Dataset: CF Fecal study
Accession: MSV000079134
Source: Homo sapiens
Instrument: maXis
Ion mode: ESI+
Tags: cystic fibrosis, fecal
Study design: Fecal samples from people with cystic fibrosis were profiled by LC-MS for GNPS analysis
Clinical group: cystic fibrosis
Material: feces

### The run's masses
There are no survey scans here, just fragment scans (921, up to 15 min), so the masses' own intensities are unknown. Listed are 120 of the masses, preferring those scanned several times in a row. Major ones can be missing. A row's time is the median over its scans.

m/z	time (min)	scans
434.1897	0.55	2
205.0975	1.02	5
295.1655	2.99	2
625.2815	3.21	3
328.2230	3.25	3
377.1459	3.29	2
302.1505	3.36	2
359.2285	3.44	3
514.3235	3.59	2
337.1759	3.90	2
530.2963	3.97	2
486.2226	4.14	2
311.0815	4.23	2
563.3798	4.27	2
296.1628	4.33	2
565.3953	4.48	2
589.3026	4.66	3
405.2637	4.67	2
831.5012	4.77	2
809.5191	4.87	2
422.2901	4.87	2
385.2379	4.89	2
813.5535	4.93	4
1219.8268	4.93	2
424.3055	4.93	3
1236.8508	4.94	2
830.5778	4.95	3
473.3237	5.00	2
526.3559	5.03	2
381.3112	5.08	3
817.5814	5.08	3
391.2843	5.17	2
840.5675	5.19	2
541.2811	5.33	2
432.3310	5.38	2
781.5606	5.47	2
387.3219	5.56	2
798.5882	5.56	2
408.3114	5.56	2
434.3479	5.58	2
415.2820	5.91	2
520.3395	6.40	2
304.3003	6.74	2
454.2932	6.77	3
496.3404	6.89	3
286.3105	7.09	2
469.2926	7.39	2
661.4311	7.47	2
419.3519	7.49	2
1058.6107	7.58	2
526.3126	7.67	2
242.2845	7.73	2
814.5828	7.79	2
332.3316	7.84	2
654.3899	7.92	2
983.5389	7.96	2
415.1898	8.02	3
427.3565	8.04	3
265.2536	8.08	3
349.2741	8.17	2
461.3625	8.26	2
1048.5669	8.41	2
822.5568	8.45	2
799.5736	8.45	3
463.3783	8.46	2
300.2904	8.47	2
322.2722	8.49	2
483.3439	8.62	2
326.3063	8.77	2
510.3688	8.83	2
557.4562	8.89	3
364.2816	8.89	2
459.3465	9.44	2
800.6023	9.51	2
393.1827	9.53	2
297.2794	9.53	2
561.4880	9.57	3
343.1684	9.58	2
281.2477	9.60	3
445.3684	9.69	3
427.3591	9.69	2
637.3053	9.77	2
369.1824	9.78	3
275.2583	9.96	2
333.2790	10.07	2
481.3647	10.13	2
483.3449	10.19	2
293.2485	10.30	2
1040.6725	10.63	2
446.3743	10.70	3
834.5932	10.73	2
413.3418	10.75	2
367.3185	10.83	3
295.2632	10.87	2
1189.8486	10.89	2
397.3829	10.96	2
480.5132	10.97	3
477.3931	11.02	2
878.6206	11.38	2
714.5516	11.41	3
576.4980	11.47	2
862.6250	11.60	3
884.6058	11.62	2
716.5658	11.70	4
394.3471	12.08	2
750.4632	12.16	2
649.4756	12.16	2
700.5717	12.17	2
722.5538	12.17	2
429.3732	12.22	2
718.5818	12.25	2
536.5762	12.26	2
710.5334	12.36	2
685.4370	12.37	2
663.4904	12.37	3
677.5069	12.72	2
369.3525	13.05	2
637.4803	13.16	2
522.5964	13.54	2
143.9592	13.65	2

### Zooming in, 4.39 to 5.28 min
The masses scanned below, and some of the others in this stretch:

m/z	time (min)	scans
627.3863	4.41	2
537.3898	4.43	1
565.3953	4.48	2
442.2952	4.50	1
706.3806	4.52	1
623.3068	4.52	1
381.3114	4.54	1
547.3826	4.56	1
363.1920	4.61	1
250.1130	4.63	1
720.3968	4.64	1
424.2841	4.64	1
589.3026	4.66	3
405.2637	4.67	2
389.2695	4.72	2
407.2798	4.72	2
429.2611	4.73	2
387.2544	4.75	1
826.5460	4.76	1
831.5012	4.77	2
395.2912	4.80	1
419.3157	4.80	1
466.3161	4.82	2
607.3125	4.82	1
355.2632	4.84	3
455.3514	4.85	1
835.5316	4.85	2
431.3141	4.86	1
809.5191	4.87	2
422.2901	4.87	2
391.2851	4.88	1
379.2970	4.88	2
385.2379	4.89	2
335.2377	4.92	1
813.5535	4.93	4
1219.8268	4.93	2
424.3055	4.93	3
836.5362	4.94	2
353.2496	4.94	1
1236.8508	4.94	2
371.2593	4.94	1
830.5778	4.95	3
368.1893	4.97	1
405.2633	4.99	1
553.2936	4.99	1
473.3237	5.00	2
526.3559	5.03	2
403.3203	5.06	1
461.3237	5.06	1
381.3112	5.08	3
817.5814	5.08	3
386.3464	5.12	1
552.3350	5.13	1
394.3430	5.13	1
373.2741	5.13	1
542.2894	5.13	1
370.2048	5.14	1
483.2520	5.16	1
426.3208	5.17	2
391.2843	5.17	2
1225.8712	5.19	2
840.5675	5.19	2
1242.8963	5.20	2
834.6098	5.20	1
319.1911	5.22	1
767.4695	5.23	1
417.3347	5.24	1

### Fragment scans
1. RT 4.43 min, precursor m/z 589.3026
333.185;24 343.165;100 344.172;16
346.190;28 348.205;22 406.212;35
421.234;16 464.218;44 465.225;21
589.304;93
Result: C33H41N4O6+; most likely C33H40N4O6 as [M+H]+. No structure assigned. Confidence 0.94. Class: Tetrapyrroles and derivatives.
Fragment ions: m/z 333.185 C23H25O2+ | m/z 343.165 C19H23N2O4+ | m/z 344.172 C19H24N2O4+• | m/z 346.190 C22H24N3O+ | m/z 348.205 C22H26N3O+ | m/z 406.212 C24H28N3O3+ (C9H13NO3 lost) | m/z 421.234 C22H33N2O6+ (C11H8N2 lost) | m/z 464.218 C26H30N3O5+ (C7H11NO lost) | m/z 465.225 C28H33O6+ (C5H8N4 lost) | m/z 589.304 precursor
Chance of each structure for C33H40N4O6 [M+H]+: CC=C1C(=Cc2[nH]c(C=C3N=C(CC4NC(=O)C(CC)=C4C)C(C)=C3CCC(=O)O)c(CCC(=O)O)c2C)NC(=O)C1C (in silico) 12% | not listed 88%

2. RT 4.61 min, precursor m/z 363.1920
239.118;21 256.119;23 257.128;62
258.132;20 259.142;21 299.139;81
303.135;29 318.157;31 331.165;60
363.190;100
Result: Ion formula probably C19H27N2O5+. Confidence 0.65.
Fragment ions: m/z 256.119 C12H18NO5+ (C7H9N lost) | m/z 257.128 C15H17N2O2+ (C4H10O3 lost) | m/z 299.139 C17H19N2O3+ | m/z 303.135 C16H19N2O4+ (C3H8O lost) | m/z 318.157 C17H22N2O4+• | m/z 331.165 C18H23N2O4+ (CH4O lost) | m/z 363.190 precursor

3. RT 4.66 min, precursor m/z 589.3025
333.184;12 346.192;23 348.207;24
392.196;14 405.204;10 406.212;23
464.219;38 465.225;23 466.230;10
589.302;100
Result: C33H41N4O6+; most likely C33H40N4O6 as [M+H]+. No structure assigned. Confidence 0.85. Class: Tetrapyrroles and derivatives.
Fragment ions: m/z 333.184 C23H25O2+ | m/z 346.192 C22H24N3O+ | m/z 348.207 C22H26N3O+ | m/z 392.196 C23H26N3O3+ (C10H15NO3 lost) | m/z 405.204 C21H29N2O6+ (C12H12N2 lost) | m/z 406.212 C24H28N3O3+ (C9H13NO3 lost) | m/z 464.219 C26H30N3O5+ (C7H11NO lost) | m/z 465.225 C28H33O6+ (C5H8N4 lost) | m/z 589.302 precursor
Chance of each structure for C33H40N4O6 [M+H]+: CC=C1C(=CC2=NC(=Cc3[nH]c(CC4NC(=O)C(CC)=C4C)c(C)c3CCC(=O)O)C(CCC(=O)O)=C2C)NC(=O)C1C (in silico) 13% | not listed 87%

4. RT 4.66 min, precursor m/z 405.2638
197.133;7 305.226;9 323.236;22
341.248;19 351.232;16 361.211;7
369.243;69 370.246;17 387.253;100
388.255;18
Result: Level 3: C24H36O5 | [M+H]+ | 3a-7,12-diketo-cholanic-acid or isomer | CC(CCC(=O)O)C1CCC2C3C(=O)CC4CC(O)CCC4(C)C3CC(=O)C12C Could also be CC(CCC(=O)O)C1CCC2C3C(=O)C(=O)C4CC(O)CCC4(C)C3CCC12C.
Fragment ions: m/z 197.133 C15H17+ | m/z 305.226 C23H29+ | m/z 323.236 C23H31O+ | m/z 341.248 C23H33O2+ (CH2O2 + H2O lost) | m/z 351.232 C24H31O2+ (3 H2O lost) | m/z 369.243 C24H33O3+ (2 H2O lost) | m/z 387.253 C24H35O4+ (H2O lost)

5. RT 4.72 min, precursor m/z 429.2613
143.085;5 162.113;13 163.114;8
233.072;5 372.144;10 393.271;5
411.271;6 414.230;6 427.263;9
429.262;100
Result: Ion formula probably C24H38NaO5+. This scan alone may not settle the call.

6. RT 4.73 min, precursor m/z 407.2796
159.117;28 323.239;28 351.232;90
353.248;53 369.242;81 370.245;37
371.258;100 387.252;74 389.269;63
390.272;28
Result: Composition C24H39O5+; not identified further.

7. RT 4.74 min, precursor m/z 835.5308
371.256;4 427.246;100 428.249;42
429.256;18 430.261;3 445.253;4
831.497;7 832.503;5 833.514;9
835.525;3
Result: Composition C48H76NaO10+; not identified further. Confidence 0.95. Class: Steroids and steroid derivatives.
Fragment ions: m/z 427.246 C24H36NaO5+ | m/z 445.253 C33H33O+ | m/z 835.525 precursor
Chance of each structure for C24H38O5 [2M+Na]+: 3-Dehydrocholic acid, CC(CCC(=O)O)C1CCC2C3C(O)CC4CC(=O)CCC4(C)C3CC(O)C12C 22% | not listed 78%

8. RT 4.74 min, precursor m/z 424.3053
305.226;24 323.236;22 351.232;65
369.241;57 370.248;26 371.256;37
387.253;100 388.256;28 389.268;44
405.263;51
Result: Ion formula probably C24H42NO5+. Another ion of the same compound would help confirm this. Much of the strong signal is not assigned to this ion.

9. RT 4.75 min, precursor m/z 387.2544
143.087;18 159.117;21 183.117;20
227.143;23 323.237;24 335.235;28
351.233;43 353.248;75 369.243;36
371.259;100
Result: Comes out with scan 4, and the two masses fit one molecule, C24H36O5, as [M+H]+ there and [M+H-H2O]+ here. So this ion is probably C24H35O4+.

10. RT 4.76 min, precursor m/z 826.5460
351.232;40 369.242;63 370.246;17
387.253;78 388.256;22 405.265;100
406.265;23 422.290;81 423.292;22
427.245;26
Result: Likely 3a-7,12-diketo-cholanic-acid, CC(CCC(=O)O)C1CCC2C3C(=O)CC4CC(O)CCC4(C)C3CC(=O)C12C or a close isomer (C24H36O5, [2M+NH4]+). Confidence 0.70. Class: Steroids and steroid derivatives. Another ion of the same compound would help confirm this.
Fragment ions: m/z 351.232 C24H31O2+ | m/z 369.242 C24H33O3+ | m/z 387.253 C24H35O4+ | m/z 405.265 C24H37O5+ | m/z 406.265 C31H34+• | m/z 422.290 C24H40NO5+ | m/z 427.245 C33H31+

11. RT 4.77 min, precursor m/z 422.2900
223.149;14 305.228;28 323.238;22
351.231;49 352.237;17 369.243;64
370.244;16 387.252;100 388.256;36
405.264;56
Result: Likely 3a-7,12-diketo-cholanic-acid, CC(CCC(=O)O)C1CCC2C3C(=O)CC4CC(O)CCC4(C)C3CC(=O)C12C or a close isomer (C24H36O5, [M+NH4]+). Confidence 0.74. Class: Steroids and steroid derivatives.
Fragment ions: m/z 223.149 C17H19+ | m/z 305.228 C23H29+ | m/z 323.238 C23H31O+ | m/z 351.231 C24H31O2+ | m/z 369.243 C24H33O3+ (2 H2O + NH3 lost) | m/z 387.252 C24H35O4+ (H2O + NH3 lost) | m/z 405.264 C24H37O5+ (NH3 lost)
Chance of each structure for C24H36O5 [M+NH4]+: 3a-7,12-diketo-cholanic-acid, CC(CCC(=O)O)C1CCC2C3C(=O)CC4CC(O)CCC4(C)C3CC(=O)C12C 38% | 3alpha-Hydroxy-1,7-dioxo-5beta-cholan-24-oic Acid, CC(CCC(=O)O)C1CCC2C3C(=O)CC4CC(O)CC(=O)C4(C)C3CCC12C 6% | CC12CCC(O)CC1CC(=O)C1(C)C2CC(=O)C2(C)C(CCCC(=O)O)CCC21 3% | not listed 53%

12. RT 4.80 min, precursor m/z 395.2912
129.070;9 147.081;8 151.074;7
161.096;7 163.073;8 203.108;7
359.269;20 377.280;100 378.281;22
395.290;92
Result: Ion formula probably C22H39N2O4+. Another ion of the same compound would help confirm this. Confidence 0.70.
Fragment ions: m/z 129.070 C10H9+ | m/z 147.081 C10H11O+ | m/z 161.096 C11H13O+ | m/z 203.108 C13H15O2+ | m/z 359.269 C22H35N2O2+ (2 H2O lost) | m/z 377.280 C22H37N2O3+ (H2O lost) | m/z 395.290 precursor

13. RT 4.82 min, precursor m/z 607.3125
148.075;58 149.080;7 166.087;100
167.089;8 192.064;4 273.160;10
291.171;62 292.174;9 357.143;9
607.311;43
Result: C33H43N4O7+; most likely C33H42N4O7 as [M+H]+. No structure assigned. Confidence 0.70. Class: Tetrapyrroles and derivatives.
Fragment ions: m/z 148.075 C9H10NO+ | m/z 166.087 C9H12NO2+ | m/z 273.160 C16H21N2O2+ | m/z 291.171 C16H23N2O3+ | m/z 357.143 C19H21N2O5+ | m/z 607.311 precursor

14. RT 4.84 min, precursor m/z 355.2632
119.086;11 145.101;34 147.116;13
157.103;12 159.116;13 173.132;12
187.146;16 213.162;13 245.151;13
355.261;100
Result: Composition C24H35O2+; not identified further. Possibly formed in the source.

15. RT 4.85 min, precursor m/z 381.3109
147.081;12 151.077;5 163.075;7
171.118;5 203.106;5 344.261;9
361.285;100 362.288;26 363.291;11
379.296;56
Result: Ion formula probably C22H41N2O3+. This scan alone may not settle the call.

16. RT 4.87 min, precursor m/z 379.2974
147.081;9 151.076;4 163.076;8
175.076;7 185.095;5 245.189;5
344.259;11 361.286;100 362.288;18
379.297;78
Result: C22H39N2O3+; most likely C22H38N2O3 as [M+H]+. No structure assigned. Confidence 0.80.
Fragment ions: m/z 147.081 C10H11O+ | m/z 151.076 C9H11O2+ | m/z 163.076 C10H11O2+ | m/z 175.076 C11H11O2+ | m/z 245.189 C17H25O+ (C5H14N2O2 lost) | m/z 344.259 C22H34NO2+ (H2O + NH3 lost) | m/z 361.286 C22H37N2O2+ (H2O lost) | m/z 379.297 precursor

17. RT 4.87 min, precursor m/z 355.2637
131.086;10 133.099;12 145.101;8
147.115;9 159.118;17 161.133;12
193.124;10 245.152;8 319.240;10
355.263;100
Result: Composition C24H35O2+; not identified further. Possibly formed in the source.

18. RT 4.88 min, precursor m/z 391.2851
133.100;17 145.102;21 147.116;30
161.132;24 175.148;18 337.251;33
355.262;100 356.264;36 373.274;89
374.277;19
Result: [M+H]+ of C24H38O4; a weak lead is 3a,7k-chenodeoxy-cholic-acid, CC(CCC(=O)O)C1CCC2C3C(=O)CC4CC(O)CCC4(C)C3CCC12C or something close to it. Confidence 0.64. Class: Steroids and steroid derivatives.
Fragment ions: m/z 133.100 C10H13+ | m/z 147.116 C11H15+ | m/z 161.132 C12H17+ | m/z 175.148 C13H19+ | m/z 355.262 C24H35O2+ (2 H2O lost) | m/z 373.274 C24H37O3+ (H2O lost)
Chance of each structure: 3a,7k-chenodeoxy-cholic-acid, CC(CCC(=O)O)C1CCC2C3C(=O)CC4CC(O)CCC4(C)C3CCC12C as [M+H]+ 21% | 3beta-Hydroxy-11-oxo-5beta-cholan-24-oic Acid, CC(CCC(=O)O)C1CCC2C3CCC4CC(O)CCC4(C)C3C(=O)CC12C as [M+H]+ 9% | CC(CCC(=O)O)C1CCC2C3CC(=O)C4CC(O)CCC4(C)C3CCC12C as [M+H]+ 8% | 6a,12a-Dihydroxylithocholic acid, CC(CCC(=O)O)C1CCC2C3CC(O)C4CC(O)CCC4(C)C3CC(O)C12C as [M+H-H2O]+ 5% | CC(CCC(=O)O)C1CCC2C3CCC4CCCCC4(C)C3C(=O)C(O)C12C as [M+H]+ 3% | not listed 54%

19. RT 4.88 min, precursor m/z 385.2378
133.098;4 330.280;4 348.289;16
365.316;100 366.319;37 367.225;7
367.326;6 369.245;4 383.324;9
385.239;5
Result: Ion formula probably C24H33O4+. This spectrum alone may not be enough to confirm it. Much of the strong signal is not assigned to this ion.

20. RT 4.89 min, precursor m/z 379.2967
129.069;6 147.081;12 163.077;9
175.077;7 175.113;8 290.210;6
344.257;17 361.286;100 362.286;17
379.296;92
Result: C22H39N2O3+; most likely C22H38N2O3 as [M+H]+. No structure assigned. Confidence 0.78.
Fragment ions: m/z 129.069 C10H9+ | m/z 147.081 C10H11O+ | m/z 175.113 C12H15O+ | m/z 344.257 C22H34NO2+ (H2O + NH3 lost) | m/z 361.286 C22H37N2O2+ (H2O lost) | m/z 379.296 precursor

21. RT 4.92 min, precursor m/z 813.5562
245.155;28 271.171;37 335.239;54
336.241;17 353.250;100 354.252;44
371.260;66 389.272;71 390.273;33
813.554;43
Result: Composition C48H77O10+; not identified further.

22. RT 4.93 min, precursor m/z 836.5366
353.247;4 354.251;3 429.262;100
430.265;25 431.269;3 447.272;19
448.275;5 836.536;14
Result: Composition C48H76NaO10+; not identified further. The selected precursor is its M+1 isotope peak. Confidence 0.98.

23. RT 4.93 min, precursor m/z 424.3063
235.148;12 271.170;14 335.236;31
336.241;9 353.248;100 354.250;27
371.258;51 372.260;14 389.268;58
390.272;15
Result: [M+NH4]+ of C24H38O5; best candidate, uncertain: 7-Ketodeoxycholic acid, CC(CCC(=O)O)C1CCC2C3C(=O)CC4CC(O)CCC4(C)C3CC(O)C12C. Confidence 0.65. Class: Steroids and steroid derivatives.
Fragment ions: m/z 335.236 C24H31O+ | m/z 353.248 C24H33O2+ | m/z 371.258 C24H35O3+ (2 H2O + NH3 lost) | m/z 389.268 C24H37O4+ (H2O + NH3 lost)
Chance of each structure for C24H38O5 [M+NH4]+: 7-Ketodeoxycholic acid, CC(CCC(=O)O)C1CCC2C3C(=O)CC4CC(O)CCC4(C)C3CC(O)C12C 65% | not listed 35%

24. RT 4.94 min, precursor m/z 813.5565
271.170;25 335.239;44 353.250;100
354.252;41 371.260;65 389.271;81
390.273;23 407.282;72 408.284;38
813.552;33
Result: Appears at about the same time as scan 23, and together they fit one molecule, C24H38O5, as [M+NH4]+ there and [2M+H]+ here. The ion is then C48H77O10+.
Fragment ions: m/z 271.170 C18H23O2+ | m/z 335.239 C24H31O+ | m/z 371.260 C24H35O3+ | m/z 389.271 C24H37O4+ | m/z 408.284 C31H36+• | m/z 813.552 precursor

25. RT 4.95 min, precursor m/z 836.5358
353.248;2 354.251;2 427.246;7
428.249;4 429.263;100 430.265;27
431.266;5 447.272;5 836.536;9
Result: Composition C48H76NaO10+; not identified further. The selected precursor is its M+1 isotope peak. Confidence 0.98.

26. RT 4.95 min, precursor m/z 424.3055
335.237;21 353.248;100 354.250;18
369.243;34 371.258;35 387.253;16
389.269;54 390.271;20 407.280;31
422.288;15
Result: [M+NH4]+ of C24H38O5; best candidate, uncertain: 7-Ketodeoxycholic acid, CC(CCC(=O)O)C1CCC2C3C(=O)CC4CC(O)CCC4(C)C3CC(O)C12C. Confidence 0.62.
Fragment ions: m/z 335.237 C24H31O+ | m/z 353.248 C24H33O2+ | m/z 371.258 C24H35O3+ (2 H2O + NH3 lost) | m/z 389.269 C24H37O4+ (H2O + NH3 lost) | m/z 407.280 C24H39O5+ (NH3 lost)
Chance of each structure for C24H38O5 [M+NH4]+: 7-Ketodeoxycholic acid, CC(CCC(=O)O)C1CCC2C3C(=O)CC4CC(O)CCC4(C)C3CC(O)C12C 62% | not listed 38%

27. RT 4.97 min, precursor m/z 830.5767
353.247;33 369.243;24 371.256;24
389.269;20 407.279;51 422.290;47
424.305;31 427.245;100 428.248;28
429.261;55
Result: Elutes with scan 23, and the two masses fit one molecule, C24H38O5, as [M+NH4]+ there and [2M+NH4]+ here. The ion is then C48H80NO10+.
Fragment ions: m/z 353.247 C24H33O2+ | m/z 369.243 C24H33O3+ | m/z 389.269 C24H37O4+ | m/z 407.279 C24H39O5+ | m/z 422.290 C24H40NO5+ | m/z 424.305 C24H42NO5+

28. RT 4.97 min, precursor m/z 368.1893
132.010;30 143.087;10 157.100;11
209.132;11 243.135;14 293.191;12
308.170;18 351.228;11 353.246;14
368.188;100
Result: Composition C19H30NO4S+; not identified further. This scan alone may not settle the call.

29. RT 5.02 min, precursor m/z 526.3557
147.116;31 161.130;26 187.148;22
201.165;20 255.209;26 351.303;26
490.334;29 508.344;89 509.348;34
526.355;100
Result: C29H52NO5S+; most likely C29H51NO5S as [M+H]+. No structure assigned. Confidence 0.83. Class: Steroids and steroid derivatives.
Fragment ions: m/z 187.148 C14H19+ | m/z 255.209 C19H27+ | m/z 351.303 C26H39+ | m/z 490.334 C29H48NO3S+ (2 H2O lost) | m/z 508.344 C29H50NO4S+ (H2O lost) | m/z 526.355 precursor

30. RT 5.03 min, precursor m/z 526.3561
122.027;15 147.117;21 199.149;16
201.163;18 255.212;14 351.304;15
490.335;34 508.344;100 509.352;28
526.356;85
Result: Composition C29H52NO5S+; not identified further. This scan alone may not settle the call. Confidence 0.95.
Fragment ions: m/z 122.027 C3H8NO2S+ | m/z 147.117 C11H15+ | m/z 199.149 C15H19+ | m/z 201.163 C15H21+ | m/z 255.212 C19H27+ | m/z 351.304 C26H39+ | m/z 490.335 C29H48NO3S+ (2 H2O lost) | m/z 508.344 C29H50NO4S+ (H2O lost) | m/z 509.352 C29H51NO4S+• | m/z 526.356 precursor

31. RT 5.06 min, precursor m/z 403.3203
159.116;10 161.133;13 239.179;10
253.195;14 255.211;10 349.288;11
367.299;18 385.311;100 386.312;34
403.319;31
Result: [M+H-2H2O]+ of C26H46O5; a weak lead is CC(CCC(O)CCO)C1CCC2C3C(O)CC4CC(O)CCC4(C)C3CC(O)C12C or something close to it. Confidence 0.64. Class: Steroids and steroid derivatives.
Fragment ions: m/z 161.133 C12H17+ | m/z 255.211 C19H27+ (C7H16O3 lost) | m/z 349.288 C26H37+ (3 H2O lost) | m/z 367.299 C26H39O+ (2 H2O lost) | m/z 385.311 C26H41O2+ (H2O lost) | m/z 403.319 precursor

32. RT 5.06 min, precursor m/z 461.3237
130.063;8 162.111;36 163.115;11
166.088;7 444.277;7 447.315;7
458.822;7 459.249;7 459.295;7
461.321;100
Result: Composition C26H46NaO5+; not identified further. Another ion of the same compound would help confirm this.

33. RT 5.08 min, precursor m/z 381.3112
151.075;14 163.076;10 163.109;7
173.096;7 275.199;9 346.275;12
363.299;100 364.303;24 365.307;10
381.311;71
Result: Ion formula probably C22H41N2O3+. Confidence 0.55.
Fragment ions: m/z 151.075 C9H11O2+ | m/z 163.076 C10H11O2+ | m/z 173.096 C12H13O+ | m/z 346.275 C22H36NO2+ (H2O + NH3 lost) | m/z 363.299 C22H39N2O2+ (H2O lost) | m/z 381.311 precursor

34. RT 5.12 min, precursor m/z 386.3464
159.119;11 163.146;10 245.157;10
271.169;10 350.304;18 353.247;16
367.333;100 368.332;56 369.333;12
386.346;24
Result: Ion formula probably C22H45N2O3+. The selected precursor is its M+1 isotope peak. Confidence 0.53.

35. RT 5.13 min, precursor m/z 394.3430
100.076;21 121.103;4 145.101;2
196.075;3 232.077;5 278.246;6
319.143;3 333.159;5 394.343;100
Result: Ion formula probably C23H44N3O2+.

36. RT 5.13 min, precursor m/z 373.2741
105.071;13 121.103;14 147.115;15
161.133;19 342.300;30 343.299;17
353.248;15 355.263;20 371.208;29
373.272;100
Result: Composition C24H37O3+; not identified further. Possibly formed in the source.

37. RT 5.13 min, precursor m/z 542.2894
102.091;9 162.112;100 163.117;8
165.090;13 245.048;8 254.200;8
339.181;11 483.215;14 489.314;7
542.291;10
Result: Mass differences fit C3H9N to 483.215. No confident formula. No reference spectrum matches.

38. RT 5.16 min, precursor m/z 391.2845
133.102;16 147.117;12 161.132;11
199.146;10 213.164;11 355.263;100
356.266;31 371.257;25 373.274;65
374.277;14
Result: Composition C24H39O4+; not identified further. Confidence 1.00. Class: Steroids and steroid derivatives.
Fragment ions: m/z 133.102 C10H13+ | m/z 147.117 C11H15+ | m/z 161.132 C12H17+ | m/z 213.164 C16H21+ (C8H18O4 lost) | m/z 355.263 C24H35O2+ (2 H2O lost) | m/z 373.274 C24H37O3+ (H2O lost)
Chance of each structure: 3beta-Hydroxy-11-oxo-5beta-cholan-24-oic Acid, CC(CCC(=O)O)C1CCC2C3CCC4CC(O)CCC4(C)C3C(=O)CC12C as [M+H]+ 6% | cholic acid, CC(CCC(=O)O)C1CCC2C3C(O)CC4CC(O)CCC4(C)C3CC(O)C12C as [M+H-H2O]+ 4% | 3a,7k-chenodeoxy-cholic-acid, CC(CCC(=O)O)C1CCC2C3C(=O)CC4CC(O)CCC4(C)C3CCC12C as [M+H]+ 4% | not listed 86%

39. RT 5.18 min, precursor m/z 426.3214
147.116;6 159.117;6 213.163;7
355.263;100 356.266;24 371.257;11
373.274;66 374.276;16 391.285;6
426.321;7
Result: [M+NH4]+ of cholic acid (C24H40O5); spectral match. CC(CCC(=O)O)C1CCC2C3C(O)CC4CC(O)CCC4(C)C3CC(O)C12C. Class: Lipids and lipid-like molecules / Steroids and steroid derivatives.
Fragment ions: m/z 159.117 C12H15+ | m/z 213.163 C16H21+ | m/z 355.263 C24H35O2+ | m/z 373.274 C24H37O3+ (2 H2O + NH3 lost) | m/z 391.285 C24H39O4+ (H2O + NH3 lost) | m/z 426.321 precursor

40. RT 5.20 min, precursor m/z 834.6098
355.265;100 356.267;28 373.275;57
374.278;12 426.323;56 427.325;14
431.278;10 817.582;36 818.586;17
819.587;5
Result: Comes out with scan 39, and the two masses fit one molecule, C24H40O5, as [M+NH4]+ there and [2M+NH4]+ here. So this ion is probably C48H84NO10+.
Fragment ions: m/z 355.265 C24H35O2+ | m/z 373.275 C24H37O3+ | m/z 426.323 C24H44NO5+ | m/z 431.278 C26H39O5+ | m/z 817.582 C48H81O10+ (NH3 lost)

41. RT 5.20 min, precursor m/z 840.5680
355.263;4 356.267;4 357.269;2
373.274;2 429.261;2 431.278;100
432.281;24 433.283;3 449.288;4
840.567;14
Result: Ion formula probably C48H80NaO10+. The selected precursor is its M+1 isotope peak. Confidence 0.74.

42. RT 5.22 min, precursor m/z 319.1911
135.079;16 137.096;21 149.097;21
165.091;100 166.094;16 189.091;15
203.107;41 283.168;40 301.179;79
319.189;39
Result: C19H27O4+; most likely C19H26O4 as [M+H]+. No structure assigned. Confidence 0.79.
Fragment ions: m/z 137.096 C9H13O+ (C10H14O3 lost) | m/z 149.097 C10H13O+ (C9H14O3 lost) | m/z 165.091 C10H13O2+ (C9H14O2 lost) | m/z 189.091 C12H13O2+ (C7H14O2 lost) | m/z 203.107 C13H15O2+ (C6H12O2 lost) | m/z 283.168 C19H23O2+ (2 H2O lost) | m/z 301.179 C19H25O3+ (H2O lost) | m/z 319.189 precursor
Chance of each structure for C19H26O4 [M+H]+: Cc1c(C)c2c(c(C)c1O)C=CC(C)(CCCC(C)C(=O)O)O2 (in silico) 12% | not listed 88%

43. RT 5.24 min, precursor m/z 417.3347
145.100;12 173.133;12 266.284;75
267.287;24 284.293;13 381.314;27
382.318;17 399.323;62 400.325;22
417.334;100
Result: Ion formula probably C27H45O3+.

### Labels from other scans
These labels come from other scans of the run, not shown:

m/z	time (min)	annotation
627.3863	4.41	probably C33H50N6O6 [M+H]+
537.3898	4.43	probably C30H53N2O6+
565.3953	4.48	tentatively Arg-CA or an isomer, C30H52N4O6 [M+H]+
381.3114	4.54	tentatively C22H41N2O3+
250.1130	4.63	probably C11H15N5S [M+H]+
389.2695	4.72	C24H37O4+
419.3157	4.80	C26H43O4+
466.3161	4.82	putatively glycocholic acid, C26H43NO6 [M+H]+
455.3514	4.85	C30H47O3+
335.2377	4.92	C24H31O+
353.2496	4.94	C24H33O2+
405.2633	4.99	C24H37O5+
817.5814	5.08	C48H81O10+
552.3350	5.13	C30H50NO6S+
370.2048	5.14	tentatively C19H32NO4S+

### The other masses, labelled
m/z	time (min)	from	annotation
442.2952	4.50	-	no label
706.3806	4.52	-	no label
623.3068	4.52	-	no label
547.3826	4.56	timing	probably [M+H-H2O]+ of the molecule that gives 565.3953 (tentatively Arg-CA or an isomer)
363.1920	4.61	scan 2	tentatively C19H27N2O5+
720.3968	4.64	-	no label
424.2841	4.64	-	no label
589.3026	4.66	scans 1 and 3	probably C33H40N4O6 [M+H]+
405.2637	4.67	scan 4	tentatively 3a-7,12-diketo-cholanic-acid or an isomer, C24H36O5 [M+H]+
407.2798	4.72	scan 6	probably C24H39O5+
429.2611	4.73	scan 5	tentatively C24H38NaO5+
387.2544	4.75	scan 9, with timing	probably [M+H-H2O]+ of the molecule that gives 826.5460 (likely 3a-7,12-diketo-cholanic-acid or an isomer)
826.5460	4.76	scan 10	likely 3a-7,12-diketo-cholanic-acid or an isomer, C24H36O5 [2M+NH4]+
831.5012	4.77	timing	probably [2M+Na]+ of the molecule that gives 826.5460 (likely 3a-7,12-diketo-cholanic-acid or an isomer)
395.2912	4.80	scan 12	tentatively C22H39N2O4+
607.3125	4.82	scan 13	probably C33H42N4O7 [M+H]+
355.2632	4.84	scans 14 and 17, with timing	probably [M+H-2H2O]+ of the molecule that gives 391.2851 (tentatively 3a,7k-chenodeoxy-cholic-acid or an isomer)
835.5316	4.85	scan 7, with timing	probably [2M+Na]+ of the molecule that gives 424.3055 (tentatively 7-Ketodeoxycholic acid)
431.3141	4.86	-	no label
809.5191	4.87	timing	probably [2M+H]+ of the molecule that gives 422.2901 (likely 3a-7,12-diketo-cholanic-acid or an isomer)
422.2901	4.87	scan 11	likely 3a-7,12-diketo-cholanic-acid or an isomer, C24H36O5 [M+NH4]+
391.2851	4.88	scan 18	tentatively 3a,7k-chenodeoxy-cholic-acid or an isomer, C24H38O4 [M+H]+
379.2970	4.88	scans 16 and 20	probably C22H38N2O3 [M+H]+
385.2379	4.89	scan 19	tentatively C24H33O4+ (the spectrum may be mixed)
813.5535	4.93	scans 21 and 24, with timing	probably [2M+H]+ of the molecule that gives 424.3055 (tentatively 7-Ketodeoxycholic acid)
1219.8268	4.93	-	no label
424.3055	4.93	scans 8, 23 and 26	tentatively 7-Ketodeoxycholic acid, C24H38O5 [M+NH4]+
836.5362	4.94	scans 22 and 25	perhaps an isotope peak of C48H76NaO10+
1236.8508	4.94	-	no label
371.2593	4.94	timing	probably [M+H-2H2O]+ of the molecule that gives 424.3055 (tentatively 7-Ketodeoxycholic acid)
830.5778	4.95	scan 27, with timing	probably [2M+NH4]+ of the molecule that gives 424.3055 (tentatively 7-Ketodeoxycholic acid)
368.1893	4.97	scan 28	probably C19H30NO4S+
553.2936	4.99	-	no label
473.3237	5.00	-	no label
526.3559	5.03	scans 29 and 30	probably C29H51NO5S [M+H]+
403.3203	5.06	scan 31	tentatively CC(CCC(O)CCO)C1CCC2C3C(O)CC4CC(O)CCC4(C)C3CC(O)C12C or an isomer, C26H46O5 [M+H-2H2O]+
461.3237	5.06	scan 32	probably C26H46NaO5+
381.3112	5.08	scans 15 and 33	tentatively C22H41N2O3+
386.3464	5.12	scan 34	perhaps an isotope peak of C22H45N2O3+
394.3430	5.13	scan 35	tentatively C23H44N3O2+
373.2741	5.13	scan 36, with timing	probably [M+H-2H2O]+ of the molecule that gives 426.3208 (putatively cholic acid)
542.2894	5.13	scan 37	no label
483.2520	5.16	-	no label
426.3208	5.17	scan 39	putatively cholic acid, C24H40O5 [M+NH4]+
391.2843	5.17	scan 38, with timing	probably [M+H-H2O]+ of the molecule that gives 426.3208 (putatively cholic acid)
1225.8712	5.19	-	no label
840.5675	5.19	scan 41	perhaps an isotope peak of C48H80NaO10+
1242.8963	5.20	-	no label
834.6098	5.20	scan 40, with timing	probably [2M+NH4]+ of the molecule that gives 426.3208 (putatively cholic acid)
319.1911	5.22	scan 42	probably C19H26O4 [M+H]+
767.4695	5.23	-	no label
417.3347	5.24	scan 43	tentatively C27H45O3+

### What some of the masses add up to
- At 4.48 min, 2 masses probably come from one molecule, tentatively Arg-CA or an isomer (C30H52N4O6): 565.3953 [M+H]+ and 547.3826 [M+H-H2O]+.
- At 4.76 min, 3 masses probably come from one molecule, likely 3a-7,12-diketo-cholanic-acid or an isomer (C24H36O5): 826.5460 [2M+NH4]+, 387.2544 [M+H-H2O]+ and 831.5012 [2M+Na]+.
- At 4.87 min, 2 masses probably come from one molecule, likely 3a-7,12-diketo-cholanic-acid or an isomer (C24H36O5): 422.2901 [M+NH4]+ and 809.5191 [2M+H]+.
- At 4.88 min, 2 masses probably come from one molecule, tentatively 3a,7k-chenodeoxy-cholic-acid or an isomer (C24H38O4): 391.2851 [M+H]+ and 355.2632 [M+H-2H2O]+.
- At 4.93 min, 5 masses probably come from one molecule, tentatively 7-Ketodeoxycholic acid (C24H38O5): 424.3055 [M+NH4]+, 371.2593 [M+H-2H2O]+, 813.5535 [2M+H]+, 835.5316 [2M+Na]+ and 830.5778 [2M+NH4]+.
- At 5.17 min, 4 masses probably come from one molecule, putatively cholic acid (C24H40O5): 426.3208 [M+NH4]+, 391.2843 [M+H-H2O]+, 373.2741 [M+H-2H2O]+ and 834.6098 [2M+NH4]+.